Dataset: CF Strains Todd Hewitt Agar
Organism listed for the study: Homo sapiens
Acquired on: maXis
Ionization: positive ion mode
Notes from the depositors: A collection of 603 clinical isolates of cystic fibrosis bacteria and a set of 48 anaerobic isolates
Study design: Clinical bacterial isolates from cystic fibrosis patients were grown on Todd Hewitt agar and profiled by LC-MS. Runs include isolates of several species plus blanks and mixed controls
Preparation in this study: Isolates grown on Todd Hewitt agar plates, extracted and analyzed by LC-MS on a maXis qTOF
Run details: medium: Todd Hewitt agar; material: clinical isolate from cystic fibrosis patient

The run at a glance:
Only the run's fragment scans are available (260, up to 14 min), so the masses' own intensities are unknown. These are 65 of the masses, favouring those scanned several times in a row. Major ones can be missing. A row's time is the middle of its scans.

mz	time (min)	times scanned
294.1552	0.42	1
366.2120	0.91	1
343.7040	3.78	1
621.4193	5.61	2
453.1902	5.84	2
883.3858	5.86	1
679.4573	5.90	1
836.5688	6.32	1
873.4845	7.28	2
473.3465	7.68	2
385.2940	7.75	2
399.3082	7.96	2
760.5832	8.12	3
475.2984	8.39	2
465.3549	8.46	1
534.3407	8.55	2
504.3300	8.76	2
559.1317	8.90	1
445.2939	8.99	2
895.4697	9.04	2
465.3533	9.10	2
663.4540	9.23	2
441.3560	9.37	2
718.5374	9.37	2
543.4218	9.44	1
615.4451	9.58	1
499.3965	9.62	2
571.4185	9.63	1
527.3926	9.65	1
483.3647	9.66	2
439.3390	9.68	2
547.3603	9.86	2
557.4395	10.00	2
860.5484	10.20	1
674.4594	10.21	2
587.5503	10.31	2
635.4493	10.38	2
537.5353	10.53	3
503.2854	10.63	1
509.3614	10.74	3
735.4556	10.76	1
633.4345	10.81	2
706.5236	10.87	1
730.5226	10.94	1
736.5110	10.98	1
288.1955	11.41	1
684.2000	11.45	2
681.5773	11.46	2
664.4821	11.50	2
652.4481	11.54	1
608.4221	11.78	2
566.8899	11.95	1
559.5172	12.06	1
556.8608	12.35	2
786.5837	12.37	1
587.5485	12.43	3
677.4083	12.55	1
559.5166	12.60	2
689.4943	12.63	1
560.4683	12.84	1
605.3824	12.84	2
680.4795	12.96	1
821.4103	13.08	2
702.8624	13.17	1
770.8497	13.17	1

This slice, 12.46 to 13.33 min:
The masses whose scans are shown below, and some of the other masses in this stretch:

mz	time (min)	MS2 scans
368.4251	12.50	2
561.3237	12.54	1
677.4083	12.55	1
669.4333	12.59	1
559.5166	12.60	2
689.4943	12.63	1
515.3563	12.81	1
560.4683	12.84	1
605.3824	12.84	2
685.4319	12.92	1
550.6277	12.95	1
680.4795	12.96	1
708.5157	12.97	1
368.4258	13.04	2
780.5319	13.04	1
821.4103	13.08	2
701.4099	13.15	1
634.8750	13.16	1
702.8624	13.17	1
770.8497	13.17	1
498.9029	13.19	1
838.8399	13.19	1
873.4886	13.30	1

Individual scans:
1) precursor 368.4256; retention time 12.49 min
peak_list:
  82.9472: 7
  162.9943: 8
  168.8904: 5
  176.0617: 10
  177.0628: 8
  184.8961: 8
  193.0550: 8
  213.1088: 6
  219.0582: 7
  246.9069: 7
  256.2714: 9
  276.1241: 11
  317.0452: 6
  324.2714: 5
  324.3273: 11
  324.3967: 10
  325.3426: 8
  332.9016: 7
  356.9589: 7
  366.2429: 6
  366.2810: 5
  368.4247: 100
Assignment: Best ion formula, uncertain: C25H54N+. This scan alone may not settle the call.

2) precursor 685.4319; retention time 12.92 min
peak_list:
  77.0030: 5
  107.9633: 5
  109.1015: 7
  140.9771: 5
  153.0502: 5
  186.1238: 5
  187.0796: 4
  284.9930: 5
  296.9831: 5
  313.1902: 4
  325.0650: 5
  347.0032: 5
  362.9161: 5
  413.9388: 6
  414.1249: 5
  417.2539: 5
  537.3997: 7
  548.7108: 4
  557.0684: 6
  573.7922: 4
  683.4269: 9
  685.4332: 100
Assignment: Best ion formula, uncertain: C42H63NaO4P+. Another ion of the same compound would help confirm this.

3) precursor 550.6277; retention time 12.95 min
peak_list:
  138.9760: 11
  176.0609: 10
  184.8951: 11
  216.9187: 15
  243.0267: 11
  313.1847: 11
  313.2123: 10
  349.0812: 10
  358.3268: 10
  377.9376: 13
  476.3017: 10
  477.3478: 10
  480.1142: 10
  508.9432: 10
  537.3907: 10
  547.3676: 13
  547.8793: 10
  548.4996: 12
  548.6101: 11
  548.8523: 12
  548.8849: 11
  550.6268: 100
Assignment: Best ion formula, uncertain: C38H80N+. This scan alone may not settle the call. Some main peaks are unassigned, so the spectrum may be mixed.

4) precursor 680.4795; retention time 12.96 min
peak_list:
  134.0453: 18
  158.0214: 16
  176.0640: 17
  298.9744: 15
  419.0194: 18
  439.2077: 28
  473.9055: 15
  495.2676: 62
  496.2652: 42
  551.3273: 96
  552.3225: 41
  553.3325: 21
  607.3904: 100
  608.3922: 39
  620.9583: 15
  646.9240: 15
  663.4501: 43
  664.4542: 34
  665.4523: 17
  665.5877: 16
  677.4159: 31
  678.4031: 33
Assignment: Best ion formula, uncertain: C42H67NO4P+.
Peaks: 495.2676: C30H40O4P+; 551.3273: C34H48O4P+; 552.3225: C33H47NO4P+; 607.3904: C38H56O4P+ (C4H11N lost); 663.4501: C42H64O4P+ (NH3 lost)

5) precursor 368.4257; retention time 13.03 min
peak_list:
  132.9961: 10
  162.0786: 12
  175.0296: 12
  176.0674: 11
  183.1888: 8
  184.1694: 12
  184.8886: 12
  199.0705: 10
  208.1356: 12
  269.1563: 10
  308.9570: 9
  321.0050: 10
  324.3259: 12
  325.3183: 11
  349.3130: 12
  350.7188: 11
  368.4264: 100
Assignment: Best ion formula, uncertain: C25H54N+. This scan alone may not settle the call. Some main peaks are unassigned, so the spectrum may be mixed.

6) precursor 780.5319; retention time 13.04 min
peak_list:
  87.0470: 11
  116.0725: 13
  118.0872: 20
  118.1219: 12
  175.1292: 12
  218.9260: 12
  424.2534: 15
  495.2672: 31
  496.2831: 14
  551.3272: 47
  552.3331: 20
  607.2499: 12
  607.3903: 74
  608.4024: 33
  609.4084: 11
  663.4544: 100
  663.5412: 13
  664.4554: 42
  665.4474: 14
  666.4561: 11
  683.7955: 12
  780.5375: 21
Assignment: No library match. No confident formula. Fragments with one fitting formula: 118.1219 C6H16NO+, 118.0872 C5H12NO2+.

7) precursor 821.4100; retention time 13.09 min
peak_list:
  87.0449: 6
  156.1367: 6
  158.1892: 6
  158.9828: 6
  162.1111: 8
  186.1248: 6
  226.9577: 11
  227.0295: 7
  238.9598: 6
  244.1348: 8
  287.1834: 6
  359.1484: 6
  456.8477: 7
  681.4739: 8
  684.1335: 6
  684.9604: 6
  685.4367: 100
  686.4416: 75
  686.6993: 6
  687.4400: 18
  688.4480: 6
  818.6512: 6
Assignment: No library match. No confident formula. Fragments with one fitting formula: 158.1892 C10H24N+, 87.0449 C4H7O2+.

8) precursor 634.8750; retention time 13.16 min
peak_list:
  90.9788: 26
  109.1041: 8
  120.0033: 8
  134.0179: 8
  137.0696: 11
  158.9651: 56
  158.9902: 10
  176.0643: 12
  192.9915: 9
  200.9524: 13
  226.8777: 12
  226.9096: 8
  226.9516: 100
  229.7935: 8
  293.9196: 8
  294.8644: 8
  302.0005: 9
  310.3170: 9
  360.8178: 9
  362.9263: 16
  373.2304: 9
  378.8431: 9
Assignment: Reads as salt cluster ion. This scan alone may not settle the call.

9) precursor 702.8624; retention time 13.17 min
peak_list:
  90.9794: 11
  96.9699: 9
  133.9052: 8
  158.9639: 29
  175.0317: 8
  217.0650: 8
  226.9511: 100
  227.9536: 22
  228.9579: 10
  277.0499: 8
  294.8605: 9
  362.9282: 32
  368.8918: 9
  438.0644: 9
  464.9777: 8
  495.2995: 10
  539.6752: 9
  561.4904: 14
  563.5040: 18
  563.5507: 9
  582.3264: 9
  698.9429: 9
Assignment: Reads as salt cluster ion. This scan alone may not settle the call.

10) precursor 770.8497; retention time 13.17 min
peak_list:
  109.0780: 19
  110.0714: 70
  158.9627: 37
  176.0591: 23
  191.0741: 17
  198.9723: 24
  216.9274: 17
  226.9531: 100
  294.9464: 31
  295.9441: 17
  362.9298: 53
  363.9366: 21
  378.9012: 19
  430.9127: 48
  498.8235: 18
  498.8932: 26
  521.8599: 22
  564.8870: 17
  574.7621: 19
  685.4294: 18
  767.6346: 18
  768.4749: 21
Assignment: Reads as salt cluster ion. This scan alone may not settle the call.

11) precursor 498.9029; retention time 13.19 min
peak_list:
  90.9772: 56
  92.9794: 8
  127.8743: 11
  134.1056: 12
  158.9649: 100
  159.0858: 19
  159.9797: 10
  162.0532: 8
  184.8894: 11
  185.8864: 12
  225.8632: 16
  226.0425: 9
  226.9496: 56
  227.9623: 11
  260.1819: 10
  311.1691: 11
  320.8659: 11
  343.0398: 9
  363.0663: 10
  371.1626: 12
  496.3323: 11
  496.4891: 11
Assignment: Reads as salt cluster ion. This scan alone may not settle the call.

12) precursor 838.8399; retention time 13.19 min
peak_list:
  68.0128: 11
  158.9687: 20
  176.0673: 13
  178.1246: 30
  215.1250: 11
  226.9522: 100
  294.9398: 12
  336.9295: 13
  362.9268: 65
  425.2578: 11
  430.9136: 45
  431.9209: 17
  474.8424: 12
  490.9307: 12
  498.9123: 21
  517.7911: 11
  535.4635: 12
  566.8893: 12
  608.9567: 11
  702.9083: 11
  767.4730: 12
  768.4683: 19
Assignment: Reads as salt cluster ion. This scan alone may not settle the call.

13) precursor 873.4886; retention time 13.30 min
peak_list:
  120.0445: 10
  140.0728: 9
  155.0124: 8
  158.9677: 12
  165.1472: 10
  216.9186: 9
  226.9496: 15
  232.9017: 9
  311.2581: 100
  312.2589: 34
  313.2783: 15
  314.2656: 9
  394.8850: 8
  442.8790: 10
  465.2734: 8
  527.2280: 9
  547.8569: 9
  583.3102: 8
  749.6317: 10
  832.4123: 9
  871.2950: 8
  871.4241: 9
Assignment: Best ion formula, uncertain: C41H79O15P2+.
Peaks: 158.9677: CH4O7P+; 226.9496: C4H5O7P2+; 311.2581: C19H35O3+
Chance of each structure for C41H78O15P2 [M+H]+: CCCCCCC=CCCCCCCCC(=O)OCC(O)COP(=O)(O)OCC(O)COP(=O)(O)OCC(O)COC(=O)CCCCCCCC=CCCCCCC 0.20; CCCC=CCC=CCCCCCCCC(=O)OCC(O)COP(=O)(O)OCC(O)COP(=O)(O)OCC(O)COC(=O)CCCCCCCCCCCCCCC 0.06; CC=CCCCCCCCCCCCCC(=O)OCC(COP(=O)(O)OCC(O)COP(=O)(O)OCC(O)CO)OC(=O)CCCCCCCC=CCCCCCC 0.05; CCCCCCCCC=CCCCCCC(=O)OCC(O)COP(=O)(O)OCC(O)COP(=O)(O)OCC(O)COC(=O)CCCCCC=CCCCCCCCC 0.05; CCCCCCCCC=CCC=CCCC(=O)OCC(O)COP(=O)(O)OCC(O)COP(=O)(O)OCC(O)COC(=O)CCCCCCCCCCCCCCC 0.03; other 0.61

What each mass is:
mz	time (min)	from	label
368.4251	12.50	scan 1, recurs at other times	tentatively C25H54N+ (perhaps background, or a peak's tail)
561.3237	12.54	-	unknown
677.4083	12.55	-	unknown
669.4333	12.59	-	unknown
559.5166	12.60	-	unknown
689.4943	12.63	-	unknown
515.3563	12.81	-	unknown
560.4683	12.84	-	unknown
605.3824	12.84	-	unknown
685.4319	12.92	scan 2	tentatively C42H63NaO4P+
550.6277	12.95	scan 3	tentatively C38H80N+ (the spectrum may be mixed)
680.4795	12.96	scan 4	tentatively C42H67NO4P+
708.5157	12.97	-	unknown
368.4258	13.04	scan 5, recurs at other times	tentatively C25H54N+ (the spectrum may be mixed) (perhaps background, or a peak's tail)
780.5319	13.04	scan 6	unknown
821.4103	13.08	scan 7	unknown
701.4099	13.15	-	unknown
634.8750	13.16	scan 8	probably a salt cluster ion
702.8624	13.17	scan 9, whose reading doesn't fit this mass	unknown
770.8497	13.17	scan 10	probably a salt cluster ion
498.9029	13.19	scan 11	probably a salt cluster ion
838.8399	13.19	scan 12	probably a salt cluster ion
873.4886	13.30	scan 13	tentatively C41H79O15P2+